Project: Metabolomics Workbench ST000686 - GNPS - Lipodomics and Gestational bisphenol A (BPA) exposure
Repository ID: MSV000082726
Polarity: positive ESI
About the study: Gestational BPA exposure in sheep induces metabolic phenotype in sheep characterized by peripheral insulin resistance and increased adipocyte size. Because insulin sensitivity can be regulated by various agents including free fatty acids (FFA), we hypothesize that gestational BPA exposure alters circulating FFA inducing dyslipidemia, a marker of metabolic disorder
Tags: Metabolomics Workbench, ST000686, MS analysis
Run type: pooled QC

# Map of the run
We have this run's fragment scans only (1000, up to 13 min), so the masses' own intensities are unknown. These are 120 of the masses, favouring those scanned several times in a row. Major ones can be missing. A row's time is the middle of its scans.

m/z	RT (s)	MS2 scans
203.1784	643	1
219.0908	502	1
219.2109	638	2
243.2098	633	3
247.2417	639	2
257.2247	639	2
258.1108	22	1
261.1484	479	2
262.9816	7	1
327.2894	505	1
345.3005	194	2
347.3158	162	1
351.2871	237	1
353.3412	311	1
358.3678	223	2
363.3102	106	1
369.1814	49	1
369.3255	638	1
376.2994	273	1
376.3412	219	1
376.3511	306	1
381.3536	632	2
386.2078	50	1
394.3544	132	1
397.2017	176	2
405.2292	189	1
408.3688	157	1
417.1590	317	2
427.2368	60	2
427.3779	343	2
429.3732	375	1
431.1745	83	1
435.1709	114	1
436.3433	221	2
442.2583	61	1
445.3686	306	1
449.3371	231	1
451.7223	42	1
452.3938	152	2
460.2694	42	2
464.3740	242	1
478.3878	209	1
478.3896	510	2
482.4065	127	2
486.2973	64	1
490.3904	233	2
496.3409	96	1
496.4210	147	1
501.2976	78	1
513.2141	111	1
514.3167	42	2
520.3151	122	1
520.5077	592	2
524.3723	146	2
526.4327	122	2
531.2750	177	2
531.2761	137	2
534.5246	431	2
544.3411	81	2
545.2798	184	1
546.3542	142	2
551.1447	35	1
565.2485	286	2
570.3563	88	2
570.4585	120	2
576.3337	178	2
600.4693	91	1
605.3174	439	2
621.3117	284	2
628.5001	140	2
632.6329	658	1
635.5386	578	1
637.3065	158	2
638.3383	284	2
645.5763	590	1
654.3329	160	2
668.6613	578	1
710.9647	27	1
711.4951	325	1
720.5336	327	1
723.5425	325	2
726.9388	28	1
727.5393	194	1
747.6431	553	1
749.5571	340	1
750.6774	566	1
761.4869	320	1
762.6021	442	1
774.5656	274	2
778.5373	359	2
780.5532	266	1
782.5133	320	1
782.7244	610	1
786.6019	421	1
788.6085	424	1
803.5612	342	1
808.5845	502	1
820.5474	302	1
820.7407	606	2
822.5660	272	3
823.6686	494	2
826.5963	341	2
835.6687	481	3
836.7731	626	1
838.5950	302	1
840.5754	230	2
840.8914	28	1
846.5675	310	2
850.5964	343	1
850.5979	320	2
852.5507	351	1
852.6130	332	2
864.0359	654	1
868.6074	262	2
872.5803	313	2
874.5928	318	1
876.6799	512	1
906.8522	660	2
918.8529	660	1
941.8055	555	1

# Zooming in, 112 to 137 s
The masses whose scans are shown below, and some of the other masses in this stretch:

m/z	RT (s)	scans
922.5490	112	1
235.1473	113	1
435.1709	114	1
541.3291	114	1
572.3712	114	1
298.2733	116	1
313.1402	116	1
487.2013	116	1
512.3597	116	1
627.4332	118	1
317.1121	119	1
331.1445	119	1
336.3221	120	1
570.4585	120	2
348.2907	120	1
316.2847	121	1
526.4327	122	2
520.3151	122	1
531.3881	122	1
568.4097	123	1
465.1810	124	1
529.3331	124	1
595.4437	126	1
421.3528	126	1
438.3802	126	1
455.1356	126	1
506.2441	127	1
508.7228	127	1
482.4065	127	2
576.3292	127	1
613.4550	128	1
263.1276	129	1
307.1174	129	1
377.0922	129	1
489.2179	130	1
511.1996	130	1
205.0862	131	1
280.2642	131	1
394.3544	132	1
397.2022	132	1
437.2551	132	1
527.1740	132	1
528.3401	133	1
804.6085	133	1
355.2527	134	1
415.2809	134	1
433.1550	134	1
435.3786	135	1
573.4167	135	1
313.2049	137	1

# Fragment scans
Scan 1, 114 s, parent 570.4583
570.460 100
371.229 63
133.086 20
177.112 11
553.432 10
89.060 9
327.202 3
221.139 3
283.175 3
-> Ion C29H64NO9+, likely [M+NH4]+ of C29H60O9; structure open. Confidence 0.96. Likely class: Organooxygen compounds.
Assigned peaks:
- 570.460 = C29H64NO9+ precursor
- 553.432 = C29H61O9+ (NH3 lost)
- 371.229 = C16H35O9+
- 327.202 = C14H31O8+
- 283.175 = C12H27O7+
- 221.139 = C10H21O5+
- 177.112 = C8H17O4+
- 133.086 = C6H13O3+
- 89.060 = C4H9O2+
Possible structures for C29H60O9 [M+NH4]+ (probability):
- CCCCCCCCCCCC(C)OCCOCCOCCOCCOCCOCCOCCOCCO 0.23
- CCCCCCCCCCCCCOCCOCCOCCOCCOCCOCCOCCOCCO 0.06
- CCCCCCC(CCCCCC)OCCOCCOCCOCCOCCOCCOCCOCCO (in silico) 0.03
- something else 0.68

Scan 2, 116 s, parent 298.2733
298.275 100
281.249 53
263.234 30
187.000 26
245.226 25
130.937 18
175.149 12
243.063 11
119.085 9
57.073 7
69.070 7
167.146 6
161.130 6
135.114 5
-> Ion formula probably C18H36NO2+. Confidence 0.83.
Assigned peaks:
- 298.275 = C18H36NO2+ precursor
- 281.249 = C18H33O2+ (NH3 lost)
- 263.234 = C18H31O+ (H2O + NH3 lost)
- 245.226 = C18H29+ (2 H2O + NH3 lost)
- 119.085 = C9H11+
- 69.070 = C5H9+

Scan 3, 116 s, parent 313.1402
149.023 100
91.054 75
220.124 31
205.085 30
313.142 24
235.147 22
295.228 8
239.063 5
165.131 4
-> [M+H]+ of C19H20O4; probably Benzyl butyl phthalate, CCCCOC(=O)c1ccccc1C(=O)OCc1ccccc1 or a near isomer. Confidence 0.78. Likely class: Benzene and substituted derivatives.
Assigned peaks:
- 313.142 = C19H21O4+ precursor
- 235.147 = C18H19+ (CH2O4 lost)
- 205.085 = C12H13O3+
- 149.023 = C8H5O3+
- 91.054 = C7H7+
Possible structures for C19H20O4 [M+H]+ (probability):
- Benzyl butyl phthalate, CCCCOC(=O)c1ccccc1C(=O)OCc1ccccc1 0.46
- something else 0.54

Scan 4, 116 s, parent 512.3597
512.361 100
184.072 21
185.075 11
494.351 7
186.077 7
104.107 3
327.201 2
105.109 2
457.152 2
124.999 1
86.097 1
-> Low-mass fragments fit 104.107 C5H14NO+, 86.097 C5H12N+.

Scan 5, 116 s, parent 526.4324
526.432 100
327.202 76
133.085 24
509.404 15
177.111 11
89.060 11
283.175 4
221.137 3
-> Ion C27H60NO8+, likely [M+NH4]+ of C27H56O8; structure open. Confidence 0.92. Likely class: Organooxygen compounds.
Assigned peaks:
- 526.432 = C27H60NO8+ precursor
- 509.404 = C27H57O8+ (NH3 lost)
- 327.202 = C14H31O8+
- 283.175 = C12H27O7+

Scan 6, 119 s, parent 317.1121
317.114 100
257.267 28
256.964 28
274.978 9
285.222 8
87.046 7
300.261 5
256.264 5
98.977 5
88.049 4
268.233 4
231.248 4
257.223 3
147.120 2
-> Unknown.

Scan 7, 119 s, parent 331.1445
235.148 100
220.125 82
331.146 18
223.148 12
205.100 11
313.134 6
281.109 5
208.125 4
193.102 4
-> Tentative formulas, best first: C19H24O3P+ 0.10.

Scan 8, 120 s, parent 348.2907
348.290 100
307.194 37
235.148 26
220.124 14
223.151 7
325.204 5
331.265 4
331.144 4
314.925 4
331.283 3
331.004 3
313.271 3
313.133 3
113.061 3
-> Ion formula probably C22H38NO2+. This scan alone may not settle the call.

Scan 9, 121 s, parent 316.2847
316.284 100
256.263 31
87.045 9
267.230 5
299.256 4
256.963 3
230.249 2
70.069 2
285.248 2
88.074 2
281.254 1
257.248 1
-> Ion formula C18H38NO3+; adduct and structure open. Confidence 1.00.
Assigned peaks:
- 316.284 = C18H38NO3+ precursor
- 299.256 = C18H35O3+ (NH3 lost)
- 267.230 = C17H31O2+
- 257.248 = C16H33O2+ (C2H5NO lost)
- 256.263 = C16H34NO+ (C2H4O2 lost)
- 230.249 = C14H32NO+ (C4H6O2 lost)
- 87.045 = C4H7O2+
Possible structures for C18H37NO3 [M+H]+ (probability):
- 2-[dodecyl(2-hydroxyethyl)amino]ethyl acetate, CCCCCCCCCCCCN(CCO)CCOC(C)=O 0.26
- something else 0.74

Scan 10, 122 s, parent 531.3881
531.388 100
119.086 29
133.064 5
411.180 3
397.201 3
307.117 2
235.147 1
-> Elutes with scan 5, and together they fit one molecule, C27H56O8, as [M+NH4]+ there and [M+Na]+ here. That would make the ion C27H56NaO8+.
Assigned peaks:
- 531.388 = C27H56NaO8+ precursor
- 133.064 = C9H9O+
- 119.086 = C9H11+

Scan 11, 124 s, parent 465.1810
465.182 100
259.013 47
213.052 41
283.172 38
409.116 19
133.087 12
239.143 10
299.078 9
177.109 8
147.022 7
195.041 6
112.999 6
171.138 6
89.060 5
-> Losses from the precursor: C4H8 to 409.116. Low-mass fragments fit 89.060 C4H9O2+.

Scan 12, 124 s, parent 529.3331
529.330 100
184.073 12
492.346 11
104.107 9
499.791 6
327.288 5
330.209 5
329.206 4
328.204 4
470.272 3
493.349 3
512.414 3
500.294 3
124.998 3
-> Low-mass fragments fit 104.107 C5H14NO+. Often a marker: 104.107 (choline); isomers are possible.

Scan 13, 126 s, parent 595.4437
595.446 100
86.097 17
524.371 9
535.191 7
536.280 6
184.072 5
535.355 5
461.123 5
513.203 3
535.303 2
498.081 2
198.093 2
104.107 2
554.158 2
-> Low-mass fragments fit 104.107 C5H14NO+, 86.097 C5H12N+.

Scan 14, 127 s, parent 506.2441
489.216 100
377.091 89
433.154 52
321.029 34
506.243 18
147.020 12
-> Ion C23H42NO7P2+, likely [M+NH4]+ of C23H38O7P2; structure open. Confidence 0.81.
Assigned peaks:
- 506.243 = C23H42NO7P2+ precursor
- 489.216 = C23H39O7P2+ (NH3 lost)
- 433.154 = C19H31O7P2+ (C4H11N lost)
- 377.091 = C15H23O7P2+
- 321.029 = C11H15O7P2+
- 147.020 = C5H8O3P+
Possible structures for C23H38O7P2 [M+NH4]+ (probability):
- CC(C)(C)c1cc(C(C)(C)C)c(OP2OCC3(CO2)COP(=O)(O)OC3)c(C(C)(C)C)c1 (in silico) 0.18
- something else 0.82

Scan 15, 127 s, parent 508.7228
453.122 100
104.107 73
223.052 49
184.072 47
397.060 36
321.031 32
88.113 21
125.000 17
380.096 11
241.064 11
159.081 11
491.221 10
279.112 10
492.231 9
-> Low-mass fragments fit 104.107 C5H14NO+, 88.113 C5H14N+. Often a marker: 104.107 (choline); isomers are possible.

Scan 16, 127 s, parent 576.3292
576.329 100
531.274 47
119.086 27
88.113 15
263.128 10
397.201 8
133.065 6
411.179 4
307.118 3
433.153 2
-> Low-mass fragments fit 119.086 C9H11+, 88.113 C5H14N+. Tentative formulas, best first: C28H51NO9P+ 0.18.

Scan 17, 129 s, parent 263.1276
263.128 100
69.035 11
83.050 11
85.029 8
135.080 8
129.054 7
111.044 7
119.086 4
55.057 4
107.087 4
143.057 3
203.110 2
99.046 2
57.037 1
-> Ion formula C15H19O4+; adduct and structure open. Confidence 0.97.
Assigned peaks:
- 263.128 = C15H19O4+ precursor
- 135.080 = C9H11O+
- 129.054 = C6H9O3+
- 119.086 = C9H11+
- 111.044 = C6H7O2+
- 107.087 = C8H11+
- 85.029 = C4H5O2+
- 83.050 = C5H7O+

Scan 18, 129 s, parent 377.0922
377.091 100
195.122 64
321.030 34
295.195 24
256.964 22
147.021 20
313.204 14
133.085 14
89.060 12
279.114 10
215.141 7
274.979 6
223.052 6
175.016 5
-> Likely iron adduct ion: FeC17H23NO5+. This scan alone may not settle the call. Confidence 0.80.

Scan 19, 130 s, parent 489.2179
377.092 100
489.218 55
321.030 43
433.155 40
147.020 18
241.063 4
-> Comes out with scan 14, and together they fit one molecule, C23H38O7P2, as [M+NH4]+ there and [M+H]+ here. That would make the ion C23H39O7P2+.
Assigned peaks:
- 489.218 = C23H39O7P2+ precursor
- 433.155 = C19H31O7P2+ (C4H8 lost)
- 377.092 = C15H23O7P2+
- 321.030 = C11H15O7P2+
- 147.020 = C5H8O3P+

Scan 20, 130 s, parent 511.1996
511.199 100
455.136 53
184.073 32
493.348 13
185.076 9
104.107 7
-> Comes out with scan 14, and together they fit one molecule, C23H38O7P2, as [M+NH4]+ there and [M+Na]+ here. Going by this scan only: Losses from the precursor: C4H8 to 455.136. Low-mass fragments fit 104.107 C5H14NO+.

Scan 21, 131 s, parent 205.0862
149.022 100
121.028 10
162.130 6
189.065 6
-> [M+H-H2O]+ of C12H14O4; probably Monobutyl phthalate, CCCCOC(=O)c1ccccc1C(=O)O or a near isomer. Confidence 0.84. Likely class: Benzene and substituted derivatives.
Assigned peaks:
- 149.022 = C8H5O3+ (C4H8 lost)
- 121.028 = C7H5O2+ (C5H8O lost)
Possible structures for C12H14O4 [M+H-H2O]+ (probability):
- Monobutyl phthalate, CCCCOC(=O)c1ccccc1C(=O)O 0.44
- something else 0.56

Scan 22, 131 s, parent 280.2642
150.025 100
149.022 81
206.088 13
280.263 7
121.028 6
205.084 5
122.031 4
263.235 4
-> Ion formula probably C18H34NO+. The call may need more than this one scan. Some main peaks are unassigned, so the spectrum may be mixed.

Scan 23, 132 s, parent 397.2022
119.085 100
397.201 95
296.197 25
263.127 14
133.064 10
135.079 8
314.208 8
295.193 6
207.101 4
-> Ion formula probably C24H29O5+. Confidence 0.66.
Assigned peaks:
- 397.201 = C24H29O5+ precursor
- 263.127 = C15H19O4+
- 207.101 = C12H15O3+
- 135.079 = C9H11O+
- 133.064 = C9H9O+
- 119.085 = C9H11+
Possible structures for C24H30O6 [M+H-H2O]+ (probability):
- Dimethyldibenzylidene sorbitol, Cc1ccc(C2OC3COC(c4ccc(C)c(C)c4)OC3C(C(O)CO)O2)cc1C 0.17
- something else 0.83

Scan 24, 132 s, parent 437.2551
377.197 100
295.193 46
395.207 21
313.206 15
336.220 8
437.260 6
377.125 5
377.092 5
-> Ion formula probably C25H33N4O3+. Confidence 0.62.
Assigned peaks:
- 395.207 = C22H27N4O3+ (C3H6 lost)
- 377.197 = C22H25N4O2+ (C3H8O lost)
- 295.193 = C18H23N4+

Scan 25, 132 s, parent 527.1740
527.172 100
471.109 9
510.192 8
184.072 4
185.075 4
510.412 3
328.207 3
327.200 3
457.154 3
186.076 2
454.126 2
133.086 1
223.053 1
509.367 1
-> Losses from the precursor: C4H8 to 471.109.

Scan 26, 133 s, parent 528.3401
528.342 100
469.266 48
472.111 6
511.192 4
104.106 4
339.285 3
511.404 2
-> Ion C26H52NNaO6P+, likely [M+Na]+ of C26H52NO6P; structure open. Confidence 0.95. Likely class: Glycerophospholipids.
Assigned peaks:
- 528.342 = C26H52NNaO6P+ precursor
- 469.266 = C23H43NaO6P+ (C3H9N lost)
- 339.285 = C19H40NaO3+
- 104.106 = C5H14NO+

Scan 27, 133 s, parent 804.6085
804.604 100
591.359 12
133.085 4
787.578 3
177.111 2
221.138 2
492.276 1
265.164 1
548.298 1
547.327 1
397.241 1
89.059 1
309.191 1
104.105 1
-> Losses from the precursor: NH3 to 787.578. Low-mass fragments fit 89.059 C4H9O2+.

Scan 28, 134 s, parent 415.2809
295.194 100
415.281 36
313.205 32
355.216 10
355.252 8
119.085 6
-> Ion formula probably C21H44KO5+. Another ion of the same compound would help confirm this. Some main peaks are unassigned, so the spectrum may be mixed.

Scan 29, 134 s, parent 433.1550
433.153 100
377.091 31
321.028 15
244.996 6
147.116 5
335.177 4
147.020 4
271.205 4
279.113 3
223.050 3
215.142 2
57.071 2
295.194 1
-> Losses from the precursor: C4H8 to 377.091, H3PO4 to 335.177. Low-mass fragments fit 57.071 C4H9+. Tentative formulas, best first: C20H25N4O5S+ 0.21.

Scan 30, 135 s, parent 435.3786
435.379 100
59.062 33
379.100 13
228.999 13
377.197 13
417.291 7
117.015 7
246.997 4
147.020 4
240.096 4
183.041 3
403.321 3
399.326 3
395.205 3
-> Ion formula C23H51N2O5+; adduct and structure open. Another ion of the same compound would help confirm this.

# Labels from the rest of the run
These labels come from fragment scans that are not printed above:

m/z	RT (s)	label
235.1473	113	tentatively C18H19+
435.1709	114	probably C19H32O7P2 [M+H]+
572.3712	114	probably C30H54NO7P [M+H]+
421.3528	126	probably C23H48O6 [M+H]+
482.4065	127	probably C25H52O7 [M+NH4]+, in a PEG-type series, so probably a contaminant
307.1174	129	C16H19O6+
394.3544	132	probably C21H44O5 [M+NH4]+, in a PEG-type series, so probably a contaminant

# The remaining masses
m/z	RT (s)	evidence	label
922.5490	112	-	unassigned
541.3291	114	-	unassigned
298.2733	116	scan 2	tentatively C18H36NO2+
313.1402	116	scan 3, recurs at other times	likely Benzyl butyl phthalate or an isomer, C19H20O4 [M+H]+, usually a lab contaminant (perhaps background, or a peak's tail)
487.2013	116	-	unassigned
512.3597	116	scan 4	unassigned
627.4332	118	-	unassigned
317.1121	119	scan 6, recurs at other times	unassigned (perhaps background, or a peak's tail)
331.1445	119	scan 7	unassigned
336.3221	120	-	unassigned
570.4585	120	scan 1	probably C29H60O9 [M+NH4]+, in a PEG-type series, so probably a contaminant
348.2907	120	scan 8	tentatively C22H38NO2+
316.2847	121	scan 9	C18H38NO3+
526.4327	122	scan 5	probably C27H56O8 [M+NH4]+, in a PEG-type series, so probably a contaminant
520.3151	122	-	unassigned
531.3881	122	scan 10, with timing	probably [M+Na]+ of the molecule that gives 526.4327 (C27H56O8), in a PEG-type series, so probably a contaminant
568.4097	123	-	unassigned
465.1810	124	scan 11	unassigned
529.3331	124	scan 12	unassigned
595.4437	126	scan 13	unassigned
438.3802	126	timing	probably [M+NH4]+ of the molecule that gives 421.3528 (C23H48O6)
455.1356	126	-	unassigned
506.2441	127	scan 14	probably C23H38O7P2 [M+NH4]+
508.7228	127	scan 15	unassigned
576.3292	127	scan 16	unassigned
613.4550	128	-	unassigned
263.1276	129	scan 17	C15H19O4+
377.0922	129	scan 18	probably an iron adduct ion
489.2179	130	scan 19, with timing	probably [M+H]+ of the molecule that gives 506.2441 (C23H38O7P2)
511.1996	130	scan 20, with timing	probably [M+Na]+ of the molecule that gives 506.2441 (C23H38O7P2)
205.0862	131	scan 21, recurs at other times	likely Monobutyl phthalate or an isomer, C12H14O4 [M+H-H2O]+, usually a lab contaminant (perhaps background, or a peak's tail)
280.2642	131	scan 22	tentatively C18H34NO+ (the spectrum may be mixed)
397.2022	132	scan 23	tentatively C24H29O5+
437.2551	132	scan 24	tentatively C25H33N4O3+
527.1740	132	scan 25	unassigned
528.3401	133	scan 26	probably C26H52NO6P [M+Na]+
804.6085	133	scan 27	unassigned
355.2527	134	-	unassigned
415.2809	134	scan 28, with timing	probably [M+K]+ of the molecule that gives 394.3544 (C21H44O5), in a PEG-type series, so probably a contaminant
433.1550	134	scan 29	unassigned
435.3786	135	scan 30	probably C23H51N2O5+
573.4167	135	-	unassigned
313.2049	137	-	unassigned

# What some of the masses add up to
- At 122 s, 2 masses probably come from one molecule, C27H56O8, in a PEG-type series, so probably a contaminant: 526.4327 [M+NH4]+ and 531.3881 [M+Na]+.
- At 126 s, 2 masses probably come from one molecule, C23H48O6: 421.3528 [M+H]+ and 438.3802 [M+NH4]+.
- At 127 s, 3 masses probably come from one molecule, C23H38O7P2: 506.2441 [M+NH4]+, 489.2179 [M+H]+ and 511.1996 [M+Na]+.
- At 132 s, 2 masses probably come from one molecule, C21H44O5, in a PEG-type series, so probably a contaminant: 394.3544 [M+NH4]+ and 415.2809 [M+K]+.